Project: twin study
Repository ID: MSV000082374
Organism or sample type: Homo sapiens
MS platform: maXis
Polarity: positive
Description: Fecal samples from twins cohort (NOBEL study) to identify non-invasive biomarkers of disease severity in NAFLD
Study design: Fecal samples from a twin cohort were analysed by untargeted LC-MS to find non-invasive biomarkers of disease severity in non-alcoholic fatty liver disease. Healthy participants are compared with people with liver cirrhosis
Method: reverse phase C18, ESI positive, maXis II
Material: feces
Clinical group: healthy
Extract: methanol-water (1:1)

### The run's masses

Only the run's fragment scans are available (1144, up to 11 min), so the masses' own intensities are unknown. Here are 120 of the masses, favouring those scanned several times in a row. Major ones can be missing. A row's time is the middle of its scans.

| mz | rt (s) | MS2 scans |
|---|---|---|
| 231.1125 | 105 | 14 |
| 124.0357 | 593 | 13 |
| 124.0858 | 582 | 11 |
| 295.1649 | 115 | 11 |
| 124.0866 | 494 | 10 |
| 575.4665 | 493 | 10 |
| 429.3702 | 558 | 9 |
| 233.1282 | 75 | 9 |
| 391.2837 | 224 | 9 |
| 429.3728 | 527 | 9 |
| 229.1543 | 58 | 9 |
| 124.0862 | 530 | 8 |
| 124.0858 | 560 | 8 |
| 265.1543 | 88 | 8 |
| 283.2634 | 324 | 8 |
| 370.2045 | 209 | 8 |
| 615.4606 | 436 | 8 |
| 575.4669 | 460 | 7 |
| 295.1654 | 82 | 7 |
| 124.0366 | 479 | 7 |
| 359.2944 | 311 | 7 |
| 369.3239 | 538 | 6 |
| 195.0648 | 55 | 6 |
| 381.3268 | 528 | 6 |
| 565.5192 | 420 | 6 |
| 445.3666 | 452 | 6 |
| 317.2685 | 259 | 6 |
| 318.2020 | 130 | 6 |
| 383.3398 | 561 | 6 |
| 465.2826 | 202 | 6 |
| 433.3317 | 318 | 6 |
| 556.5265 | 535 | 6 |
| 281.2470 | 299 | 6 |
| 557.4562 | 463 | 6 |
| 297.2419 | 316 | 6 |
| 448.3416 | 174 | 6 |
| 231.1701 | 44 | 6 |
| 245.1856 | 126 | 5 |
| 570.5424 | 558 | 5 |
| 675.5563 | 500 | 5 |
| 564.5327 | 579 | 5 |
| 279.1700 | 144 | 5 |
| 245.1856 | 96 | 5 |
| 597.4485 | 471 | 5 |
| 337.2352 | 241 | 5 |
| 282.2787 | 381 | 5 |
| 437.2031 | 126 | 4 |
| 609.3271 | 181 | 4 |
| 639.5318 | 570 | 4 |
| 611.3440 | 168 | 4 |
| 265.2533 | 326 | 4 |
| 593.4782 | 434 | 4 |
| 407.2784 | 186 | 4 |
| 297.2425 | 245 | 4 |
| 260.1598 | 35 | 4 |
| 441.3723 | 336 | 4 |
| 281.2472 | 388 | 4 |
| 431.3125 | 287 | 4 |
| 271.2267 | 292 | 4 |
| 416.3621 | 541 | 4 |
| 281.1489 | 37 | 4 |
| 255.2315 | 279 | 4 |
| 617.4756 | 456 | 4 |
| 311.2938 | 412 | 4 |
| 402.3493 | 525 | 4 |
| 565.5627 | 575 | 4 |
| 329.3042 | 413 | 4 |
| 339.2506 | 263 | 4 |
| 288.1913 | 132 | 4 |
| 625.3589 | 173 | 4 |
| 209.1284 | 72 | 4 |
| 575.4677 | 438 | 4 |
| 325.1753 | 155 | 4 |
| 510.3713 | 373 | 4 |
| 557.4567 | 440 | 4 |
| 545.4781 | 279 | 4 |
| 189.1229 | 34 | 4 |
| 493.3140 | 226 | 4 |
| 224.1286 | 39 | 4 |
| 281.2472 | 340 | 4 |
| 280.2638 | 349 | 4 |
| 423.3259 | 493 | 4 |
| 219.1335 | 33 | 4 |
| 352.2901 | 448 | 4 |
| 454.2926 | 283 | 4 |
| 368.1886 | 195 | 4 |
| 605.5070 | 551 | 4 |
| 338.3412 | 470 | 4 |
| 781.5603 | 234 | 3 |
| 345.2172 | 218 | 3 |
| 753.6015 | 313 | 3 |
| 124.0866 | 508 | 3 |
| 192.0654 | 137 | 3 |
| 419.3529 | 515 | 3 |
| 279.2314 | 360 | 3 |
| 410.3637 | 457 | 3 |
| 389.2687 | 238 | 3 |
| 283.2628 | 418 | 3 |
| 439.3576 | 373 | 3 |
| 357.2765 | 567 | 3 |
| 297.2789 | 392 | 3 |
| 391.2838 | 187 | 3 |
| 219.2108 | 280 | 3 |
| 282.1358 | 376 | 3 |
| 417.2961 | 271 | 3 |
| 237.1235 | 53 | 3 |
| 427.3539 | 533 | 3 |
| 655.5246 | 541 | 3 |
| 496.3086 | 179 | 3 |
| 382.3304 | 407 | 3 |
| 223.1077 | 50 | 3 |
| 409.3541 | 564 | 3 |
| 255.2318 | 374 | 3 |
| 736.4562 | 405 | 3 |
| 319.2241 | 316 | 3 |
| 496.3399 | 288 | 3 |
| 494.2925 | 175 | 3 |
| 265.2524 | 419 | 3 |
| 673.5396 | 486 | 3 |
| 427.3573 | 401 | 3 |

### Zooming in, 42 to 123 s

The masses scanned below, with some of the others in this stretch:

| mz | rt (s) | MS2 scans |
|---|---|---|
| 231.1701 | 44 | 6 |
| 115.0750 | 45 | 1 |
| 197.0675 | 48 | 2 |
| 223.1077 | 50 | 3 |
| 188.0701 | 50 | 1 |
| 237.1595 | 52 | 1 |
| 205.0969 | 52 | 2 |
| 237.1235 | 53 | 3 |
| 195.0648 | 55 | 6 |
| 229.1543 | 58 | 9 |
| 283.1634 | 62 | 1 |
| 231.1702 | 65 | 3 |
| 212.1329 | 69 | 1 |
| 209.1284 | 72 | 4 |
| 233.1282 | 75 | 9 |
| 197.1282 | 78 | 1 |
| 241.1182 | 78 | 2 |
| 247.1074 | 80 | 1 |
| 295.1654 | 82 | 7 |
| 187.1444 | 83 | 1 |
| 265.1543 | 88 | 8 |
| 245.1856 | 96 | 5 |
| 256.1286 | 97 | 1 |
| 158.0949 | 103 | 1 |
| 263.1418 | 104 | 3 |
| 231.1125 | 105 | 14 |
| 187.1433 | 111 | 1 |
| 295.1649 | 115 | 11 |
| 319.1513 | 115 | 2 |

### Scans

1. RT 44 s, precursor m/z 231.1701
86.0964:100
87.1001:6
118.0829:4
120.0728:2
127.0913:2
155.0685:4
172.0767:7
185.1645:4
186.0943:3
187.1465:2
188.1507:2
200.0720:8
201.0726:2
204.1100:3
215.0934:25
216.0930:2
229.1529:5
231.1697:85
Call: Likely formula C11H22N2O3 ([M+H]+, ion C11H23N2O3+). A better scan would help confirm this.
Annotated peaks:
- 231.1697 = precursor
- 185.1645 = C10H21N2O+ loss of CH2O2
- 86.0964 = C5H12N+

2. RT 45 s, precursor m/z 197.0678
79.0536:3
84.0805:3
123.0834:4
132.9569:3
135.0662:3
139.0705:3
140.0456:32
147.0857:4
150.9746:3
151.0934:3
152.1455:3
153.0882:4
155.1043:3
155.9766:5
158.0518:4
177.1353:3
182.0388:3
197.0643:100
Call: Fragments with one fitting formula: 84.0805 C5H10N+, 79.0536 C6H7+. No confident formula. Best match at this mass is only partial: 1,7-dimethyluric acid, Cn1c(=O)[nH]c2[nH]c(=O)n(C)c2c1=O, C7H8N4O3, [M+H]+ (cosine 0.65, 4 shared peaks).

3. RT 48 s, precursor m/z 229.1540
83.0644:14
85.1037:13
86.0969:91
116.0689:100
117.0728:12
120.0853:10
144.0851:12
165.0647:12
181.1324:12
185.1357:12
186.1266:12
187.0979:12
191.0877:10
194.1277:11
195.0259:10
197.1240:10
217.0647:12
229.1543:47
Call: Likely formula C11H20N2O3 ([M+H]+, ion C11H21N2O3+). Some main peaks are unassigned, so the spectrum may be mixed.

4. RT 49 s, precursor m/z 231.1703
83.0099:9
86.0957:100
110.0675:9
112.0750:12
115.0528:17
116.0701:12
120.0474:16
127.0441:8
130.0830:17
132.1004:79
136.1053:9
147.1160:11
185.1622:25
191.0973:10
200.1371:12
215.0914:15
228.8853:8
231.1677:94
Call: Fragments with one fitting formula: 116.0701 C5H10NO2+, 86.0957 C5H12N+. No confident formula. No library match.

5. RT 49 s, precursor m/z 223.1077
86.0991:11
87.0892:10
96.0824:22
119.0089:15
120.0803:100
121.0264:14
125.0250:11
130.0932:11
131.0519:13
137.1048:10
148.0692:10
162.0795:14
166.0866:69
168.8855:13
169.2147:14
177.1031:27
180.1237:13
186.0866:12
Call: Tentatively Glycyl-phenylalanine, NCC(=O)NC(Cc1ccccc1)C(=O)O or a related isomer (C11H14N2O3, [M+H]+). Likely class: Carboxylic acids and derivatives.
Annotated peaks:
- 166.0866 = C9H12NO2+ loss of C2H3NO
- 162.0795 = C9H10N2O+•
- 120.0803 = C8H10N+

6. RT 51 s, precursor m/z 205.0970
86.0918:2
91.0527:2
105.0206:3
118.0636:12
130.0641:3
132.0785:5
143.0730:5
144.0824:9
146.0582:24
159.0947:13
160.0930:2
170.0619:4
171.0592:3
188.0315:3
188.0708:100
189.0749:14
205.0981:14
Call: Likely Tryptophan, NC(Cc1c[nH]c2ccccc12)C(=O)O (C11H12N2O2, [M+H]+). Likely class: Indoles and derivatives. A better scan would help confirm this.
Ranked candidates for C11H12N2O2 [M+H]+:
- 72% Tryptophan, NC(Cc1c[nH]c2ccccc12)C(=O)O
- 28% something else
Annotated peaks:
- 205.0981 = precursor
- 188.0708 = C11H10NO2+ loss of NH3

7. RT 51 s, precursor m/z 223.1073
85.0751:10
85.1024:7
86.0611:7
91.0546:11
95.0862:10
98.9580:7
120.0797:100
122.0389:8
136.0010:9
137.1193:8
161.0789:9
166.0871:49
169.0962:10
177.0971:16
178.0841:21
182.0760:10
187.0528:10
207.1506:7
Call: Tentatively Glycyl-phenylalanine, NCC(=O)NC(Cc1ccccc1)C(=O)O or a related isomer (C11H14N2O3, [M+H]+). Likely class: Carboxylic acids and derivatives. A better scan would help confirm this.
Annotated peaks:
- 169.0962 = C8H13N2O2+ loss of C3H2O
- 120.0797 = C8H10N+
- 95.0862 = C7H11+
- 91.0546 = C7H7+
- 85.0751 = C4H9N2+

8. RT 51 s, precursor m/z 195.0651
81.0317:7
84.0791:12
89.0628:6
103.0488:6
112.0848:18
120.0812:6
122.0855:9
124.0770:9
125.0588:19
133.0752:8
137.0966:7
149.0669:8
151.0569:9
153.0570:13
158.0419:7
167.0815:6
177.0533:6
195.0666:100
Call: No confident formula. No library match.

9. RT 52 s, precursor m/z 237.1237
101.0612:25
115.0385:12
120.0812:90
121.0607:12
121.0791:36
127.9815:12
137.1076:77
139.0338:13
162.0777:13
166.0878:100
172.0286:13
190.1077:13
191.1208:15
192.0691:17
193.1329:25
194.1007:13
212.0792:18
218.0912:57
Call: Likely formula C12H16N2O3 ([M+H]+, ion C12H17N2O3+).

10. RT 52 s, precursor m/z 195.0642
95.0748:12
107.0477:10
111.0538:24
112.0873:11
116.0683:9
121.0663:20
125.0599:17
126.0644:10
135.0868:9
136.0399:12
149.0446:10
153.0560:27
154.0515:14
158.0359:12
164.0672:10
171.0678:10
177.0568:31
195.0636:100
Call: Ion formula probably C10H11O4+.

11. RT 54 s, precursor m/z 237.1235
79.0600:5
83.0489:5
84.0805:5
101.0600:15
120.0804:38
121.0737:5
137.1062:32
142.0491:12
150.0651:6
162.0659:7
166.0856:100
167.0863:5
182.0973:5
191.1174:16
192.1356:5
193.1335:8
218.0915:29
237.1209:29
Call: Tentatively Ala-phe, CC(N)C(=O)NC(Cc1ccccc1)C(=O)O or a related isomer (C12H16N2O3, [M+H]+). Likely class: Carboxylic acids and derivatives.
Ranked candidates for C12H16N2O3 [M+H]+:
- 23% Ala-phe, CC(N)C(=O)NC(Cc1ccccc1)C(=O)O
- 5% beta-Ala-Phe, NCCC(=O)NC(Cc1ccccc1)C(=O)O
- 72% something else
Annotated peaks:
- 237.1209 = precursor
- 193.1335 = C11H17N2O+ loss of CO2
- 191.1174 = C11H15N2O+ loss of CH2O2
- 166.0856 = C9H12NO2+ loss of C3H5NO
- 142.0491 = C6H8NO3+ loss of C6H9N
- 137.1062 = C8H13N2+
- 120.0804 = C8H10N+
- 101.0600 = C5H9O2+
- 84.0805 = C5H10N+
- 83.0489 = C5H7O+

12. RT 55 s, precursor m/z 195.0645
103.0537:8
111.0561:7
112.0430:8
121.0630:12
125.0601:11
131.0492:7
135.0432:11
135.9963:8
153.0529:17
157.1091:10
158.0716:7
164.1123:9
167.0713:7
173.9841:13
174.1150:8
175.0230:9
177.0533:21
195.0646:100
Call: Mass differences fit H2O to 177.0533, C2H2O to 153.0529, C2H4O2 to 135.0432, CH2O2 + H2O to 131.0492. Fragments with one fitting formula: 125.0601 C7H9O2+, 103.0537 C8H7+. No confident formula. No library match.

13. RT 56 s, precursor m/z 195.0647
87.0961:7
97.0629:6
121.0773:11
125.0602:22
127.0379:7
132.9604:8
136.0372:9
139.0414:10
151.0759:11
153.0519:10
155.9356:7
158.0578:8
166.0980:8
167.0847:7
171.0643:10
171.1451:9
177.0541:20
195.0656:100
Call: Likely formula C10H10O4 ([M+H]+, ion C10H11O4+).

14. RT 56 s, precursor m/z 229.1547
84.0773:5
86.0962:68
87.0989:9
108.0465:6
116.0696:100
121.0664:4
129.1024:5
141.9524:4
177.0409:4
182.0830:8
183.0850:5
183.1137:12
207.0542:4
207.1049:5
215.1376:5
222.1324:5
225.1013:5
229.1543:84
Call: Likely formula C11H20N2O3 ([M+H]+, ion C11H21N2O3+). A better scan would help confirm this.
Ranked candidates for C11H20N2O3 [M+H]+:
- 13% H-Ile-Pro-OH, CCC(C)C(N)C(=O)N1CCCC1C(=O)O
- 8% Leucylproline, CC(C)CC(N)C(=O)N1CCCC1C(=O)O
- 79% something else
Annotated peaks:
- 229.1543 = precursor
- 215.1376 = C10H19N2O3+ loss of CH2
- 129.1024 = C6H13N2O+
- 116.0696 = C5H10NO2+
- 86.0962 = C5H12N+

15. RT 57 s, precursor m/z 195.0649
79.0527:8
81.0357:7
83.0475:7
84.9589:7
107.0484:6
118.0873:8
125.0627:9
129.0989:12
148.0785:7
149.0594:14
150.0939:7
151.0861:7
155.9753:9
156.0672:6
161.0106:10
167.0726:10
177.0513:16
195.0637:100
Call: Composition C10H11O4+; not identified further.

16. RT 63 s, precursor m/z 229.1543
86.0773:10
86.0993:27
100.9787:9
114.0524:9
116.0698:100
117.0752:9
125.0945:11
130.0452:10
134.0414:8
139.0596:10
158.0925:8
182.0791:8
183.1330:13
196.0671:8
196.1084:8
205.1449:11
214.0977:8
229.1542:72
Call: Likely formula C11H20N2O3 ([M+H]+, ion C11H21N2O3+). Likely class: Carboxylic acids and derivatives.
Ranked candidates for C11H20N2O3 [M+H]+:
- 13% H-Ile-Pro-OH, CCC(C)C(N)C(=O)N1CCCC1C(=O)O
- 3% Leucylproline, CC(C)CC(N)C(=O)N1CCCC1C(=O)O
- 84% something else
Annotated peaks:
- 229.1542 = precursor
- 116.0698 = C5H10NO2+

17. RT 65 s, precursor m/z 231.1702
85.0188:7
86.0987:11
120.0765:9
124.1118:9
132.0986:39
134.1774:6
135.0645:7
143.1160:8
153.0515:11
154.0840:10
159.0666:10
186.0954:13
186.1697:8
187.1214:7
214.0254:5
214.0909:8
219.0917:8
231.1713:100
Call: Likely formula C11H22N2O3 ([M+H]+, ion C11H23N2O3+).

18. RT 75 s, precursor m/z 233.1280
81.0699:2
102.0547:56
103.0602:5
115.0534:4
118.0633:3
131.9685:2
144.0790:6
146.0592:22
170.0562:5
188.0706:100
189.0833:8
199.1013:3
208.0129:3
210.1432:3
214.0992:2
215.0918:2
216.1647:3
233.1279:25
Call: Tentatively 2-(dimethylamino)-3-(1H-indol-3-yl)propanoic acid, CN(C)C(Cc1c[nH]c2ccccc12)C(=O)O (C13H16N2O2, [M+H]+). A better scan would help confirm this.
Ranked candidates for C13H16N2O2 [M+H]+:
- 66% 2-(dimethylamino)-3-(1H-indol-3-yl)propanoic acid, CN(C)C(Cc1c[nH]c2ccccc12)C(=O)O
- 34% something else
Annotated peaks:
- 233.1279 = precursor
- 188.0706 = C11H10NO2+ loss of C2H7N
- 146.0592 = C9H8NO+ loss of C4H9NO
- 115.0534 = C9H7+
- 102.0547 = C4H8NO2+

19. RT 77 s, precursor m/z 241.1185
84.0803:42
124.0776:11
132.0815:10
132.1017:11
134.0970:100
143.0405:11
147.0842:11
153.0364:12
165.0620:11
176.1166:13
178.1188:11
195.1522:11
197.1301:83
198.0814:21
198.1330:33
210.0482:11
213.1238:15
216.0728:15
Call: Ion formula probably C11H17N2O4+.

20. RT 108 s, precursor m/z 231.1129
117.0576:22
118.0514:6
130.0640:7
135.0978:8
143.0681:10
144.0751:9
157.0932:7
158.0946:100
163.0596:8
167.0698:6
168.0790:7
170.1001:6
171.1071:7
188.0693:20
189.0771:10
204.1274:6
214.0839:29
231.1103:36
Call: Composition C13H15N2O2+; not identified further. A better scan would help confirm this.

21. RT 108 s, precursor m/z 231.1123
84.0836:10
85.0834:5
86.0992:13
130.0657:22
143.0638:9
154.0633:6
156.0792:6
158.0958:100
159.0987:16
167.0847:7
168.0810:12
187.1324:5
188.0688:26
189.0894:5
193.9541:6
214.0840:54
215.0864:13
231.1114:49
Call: Likely Tetrahydroharman-3-carboxylic acid, CC1NC(C(=O)O)Cc2c1[nH]c1ccccc21 (C13H14N2O2, [M+H]+). Likely class: Harmala alkaloids. A better scan would help confirm this.
Ranked candidates for C13H14N2O2 [M+H]+:
- 80% Tetrahydroharman-3-carboxylic acid, CC1NC(C(=O)O)Cc2c1[nH]c1ccccc21
- 20% something else
Annotated peaks:
- 231.1114 = precursor
- 189.0894 = C12H13O2+ loss of CH2N2
- 168.0810 = C12H10N+ loss of CH5NO2
- 158.0958 = C11H12N+ loss of C2H3NO2
- 130.0657 = C9H8N+ indolylmethyl (quinolinium)

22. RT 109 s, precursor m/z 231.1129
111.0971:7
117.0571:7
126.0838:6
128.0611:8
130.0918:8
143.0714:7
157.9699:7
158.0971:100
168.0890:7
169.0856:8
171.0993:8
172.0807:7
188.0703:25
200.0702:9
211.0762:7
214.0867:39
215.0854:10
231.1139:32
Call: Likely formula C13H14N2O2 ([M+H]+, ion C13H15N2O2+).
Ranked candidates for C13H14N2O2 [M+H]+:
- 44% Tetrahydroharman-3-carboxylic acid, CC1NC(C(=O)O)Cc2c1[nH]c1ccccc21
- 4% CC1Cc2c([nH]c3ccccc23)C(C(=O)O)N1
- 52% something else
Annotated peaks:
- 231.1139 = precursor
- 214.0867 = C13H12NO2+ loss of NH3
- 200.0702 = C12H10NO2+ loss of CH5N
- 188.0703 = C11H10NO2+ loss of C2H5N
- 158.0971 = C11H12N+ loss of C2H3NO2

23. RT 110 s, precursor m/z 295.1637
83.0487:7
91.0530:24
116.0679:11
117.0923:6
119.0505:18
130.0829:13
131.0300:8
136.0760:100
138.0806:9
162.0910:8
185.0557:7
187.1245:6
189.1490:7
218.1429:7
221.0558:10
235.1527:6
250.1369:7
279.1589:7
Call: Likely formula C15H22N2O4 ([M+H]+, ion C15H23N2O4+).
Annotated peaks:
- 185.0557 = C7H9N2O4+
- 162.0910 = C10H12NO+
- 136.0760 = C8H10NO+
- 91.0530 = C7H7+
- 83.0487 = C5H7O+

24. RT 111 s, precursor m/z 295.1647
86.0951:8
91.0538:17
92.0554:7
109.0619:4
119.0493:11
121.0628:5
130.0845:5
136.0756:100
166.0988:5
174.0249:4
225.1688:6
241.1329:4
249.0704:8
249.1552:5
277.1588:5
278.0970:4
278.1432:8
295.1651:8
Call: Tentatively H-Tyr-Leu-OH, CC(C)CC(NC(=O)C(N)Cc1ccc(O)cc1)C(=O)O or a related isomer (C15H22N2O4, [M+H]+).
Ranked candidates for C15H22N2O4 [M+H]+:
- 21% H-Tyr-Leu-OH, CC(C)CC(NC(=O)C(N)Cc1ccc(O)cc1)C(=O)O
- 8% CCCCC(NC(=O)C(N)Cc1ccc(O)cc1)C(=O)O
- 6% H-Tyr-Ile-OH, CCC(C)C(NC(=O)C(N)Cc1ccc(O)cc1)C(=O)O
- 65% something else
Annotated peaks:
- 295.1651 = precursor
- 241.1329 = C15H17N2O+ loss of 3 H2O
- 136.0756 = C8H10NO+
- 119.0493 = C8H7O+
- 91.0538 = C7H7+

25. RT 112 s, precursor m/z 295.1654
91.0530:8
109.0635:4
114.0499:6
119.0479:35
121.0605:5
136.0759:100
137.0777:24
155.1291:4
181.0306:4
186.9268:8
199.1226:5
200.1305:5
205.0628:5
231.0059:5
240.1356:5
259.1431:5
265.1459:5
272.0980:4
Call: Likely H-Tyr-Leu-OH, CC(C)CC(NC(=O)C(N)Cc1ccc(O)cc1)C(=O)O or a close isomer (C15H22N2O4, [M+H]+).
Ranked candidates for C15H22N2O4 [M+H]+:
- 38% H-Tyr-Leu-OH, CC(C)CC(NC(=O)C(N)Cc1ccc(O)cc1)C(=O)O
- 9% H-Tyr-Ile-OH, CCC(C)C(NC(=O)C(N)Cc1ccc(O)cc1)C(=O)O
- 53% something else
Annotated peaks:
- 259.1431 = C15H19N2O2+ loss of 2 H2O
- 199.1226 = C13H15N2+
- 136.0759 = C8H10NO+
- 121.0605 = C3H9N2O3+
- 119.0479 = C8H7O+
- 109.0635 = C7H9O+
- 91.0530 = C7H7+

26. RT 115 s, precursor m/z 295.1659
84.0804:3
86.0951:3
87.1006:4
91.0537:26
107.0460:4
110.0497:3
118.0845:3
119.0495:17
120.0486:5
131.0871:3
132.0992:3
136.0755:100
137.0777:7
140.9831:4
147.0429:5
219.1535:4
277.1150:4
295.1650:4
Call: Likely formula C15H22N2O4 ([M+H]+, ion C15H23N2O4+). Likely class: Carboxylic acids and derivatives. A better scan would help confirm this.
Annotated peaks:
- 295.1650 = precursor
- 147.0429 = C9H7O2+
- 136.0755 = C8H10NO+
- 119.0495 = C8H7O+
- 91.0537 = C7H7+

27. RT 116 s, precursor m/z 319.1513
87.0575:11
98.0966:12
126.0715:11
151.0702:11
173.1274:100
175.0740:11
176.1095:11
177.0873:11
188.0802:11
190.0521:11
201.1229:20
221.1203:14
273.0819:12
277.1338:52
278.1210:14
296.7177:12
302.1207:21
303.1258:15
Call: Fragments with one fitting formula: 98.0966 C6H12N+. No confident formula. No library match.

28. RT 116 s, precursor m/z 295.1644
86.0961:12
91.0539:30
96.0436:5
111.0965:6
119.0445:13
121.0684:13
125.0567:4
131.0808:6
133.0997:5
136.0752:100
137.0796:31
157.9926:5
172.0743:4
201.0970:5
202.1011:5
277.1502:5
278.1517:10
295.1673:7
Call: Likely H-Tyr-Leu-OH, CC(C)CC(NC(=O)C(N)Cc1ccc(O)cc1)C(=O)O or a close isomer (C15H22N2O4, [M+H]+). Likely class: Carboxylic acids and derivatives.
Ranked candidates for C15H22N2O4 [M+H]+:
- 38% H-Tyr-Leu-OH, CC(C)CC(NC(=O)C(N)Cc1ccc(O)cc1)C(=O)O
- 9% H-Tyr-Ile-OH, CCC(C)C(NC(=O)C(N)Cc1ccc(O)cc1)C(=O)O
- 53% something else
Annotated peaks:
- 295.1673 = precursor
- 136.0752 = C8H10NO+
- 131.0808 = C5H11N2O2+
- 119.0445 = C3H7N2O3+
- 96.0436 = C5H6NO+
- 91.0539 = C7H7+
- 86.0961 = C5H12N+

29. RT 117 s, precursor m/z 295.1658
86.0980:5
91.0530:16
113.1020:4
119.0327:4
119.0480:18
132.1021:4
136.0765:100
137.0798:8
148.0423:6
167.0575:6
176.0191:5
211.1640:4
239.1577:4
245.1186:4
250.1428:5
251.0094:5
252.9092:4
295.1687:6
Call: Composition C15H23N2O4+; not identified further. A better scan would help confirm this.

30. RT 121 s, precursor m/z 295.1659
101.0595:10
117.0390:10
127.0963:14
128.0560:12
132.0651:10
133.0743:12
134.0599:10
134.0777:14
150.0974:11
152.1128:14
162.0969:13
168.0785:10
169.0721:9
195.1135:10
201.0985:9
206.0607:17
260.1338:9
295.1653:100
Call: Ion formula probably C15H23N2O4+. A better scan would help confirm this.

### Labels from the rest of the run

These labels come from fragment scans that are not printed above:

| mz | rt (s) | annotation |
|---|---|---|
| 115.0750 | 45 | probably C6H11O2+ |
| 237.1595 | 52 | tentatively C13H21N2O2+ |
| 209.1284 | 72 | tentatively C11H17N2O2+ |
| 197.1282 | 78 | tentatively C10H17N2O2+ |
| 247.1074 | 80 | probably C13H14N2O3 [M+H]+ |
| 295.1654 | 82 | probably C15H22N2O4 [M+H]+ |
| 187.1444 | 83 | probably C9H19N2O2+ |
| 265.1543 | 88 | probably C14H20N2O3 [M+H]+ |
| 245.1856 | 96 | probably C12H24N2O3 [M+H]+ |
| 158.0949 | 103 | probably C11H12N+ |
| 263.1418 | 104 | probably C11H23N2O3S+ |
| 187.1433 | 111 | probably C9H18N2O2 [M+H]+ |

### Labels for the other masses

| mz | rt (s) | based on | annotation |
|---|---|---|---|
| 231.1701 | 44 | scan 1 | probably C11H22N2O3 [M+H]+ |
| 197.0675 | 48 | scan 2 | unknown |
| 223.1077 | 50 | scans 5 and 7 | tentatively Glycyl-phenylalanine or an isomer, C11H14N2O3 [M+H]+ |
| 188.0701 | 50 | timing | probably [M+H-NH3]+ of the molecule that gives 205.0969 (likely Tryptophan) |
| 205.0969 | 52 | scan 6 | likely Tryptophan, C11H12N2O2 [M+H]+ |
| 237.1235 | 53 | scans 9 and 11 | tentatively Ala-phe or an isomer, C12H16N2O3 [M+H]+ |
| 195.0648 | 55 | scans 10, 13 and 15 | probably C10H10O4 [M+H]+ |
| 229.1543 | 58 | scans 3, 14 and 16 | probably C11H20N2O3 [M+H]+ (the spectrum may be mixed) |
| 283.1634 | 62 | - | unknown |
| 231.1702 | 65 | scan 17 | probably C11H22N2O3 [M+H]+ |
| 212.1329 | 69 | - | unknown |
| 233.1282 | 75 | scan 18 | tentatively 2-(dimethylamino)-3-(1H-indol-3-yl)propanoic acid, C13H16N2O2 [M+H]+ |
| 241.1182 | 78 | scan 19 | tentatively C11H17N2O4+ |
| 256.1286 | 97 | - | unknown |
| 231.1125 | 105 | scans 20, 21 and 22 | likely Tetrahydroharman-3-carboxylic acid, C13H14N2O2 [M+H]+ |
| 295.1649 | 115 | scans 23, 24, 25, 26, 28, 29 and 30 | likely H-Tyr-Leu-OH or an isomer, C15H22N2O4 [M+H]+ |
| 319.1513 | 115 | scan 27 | unknown |

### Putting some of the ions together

- At 52 s, 2 masses probably come from one molecule, likely Tryptophan (C11H12N2O2): 205.0969 [M+H]+ and 188.0701 [M+H-NH3]+.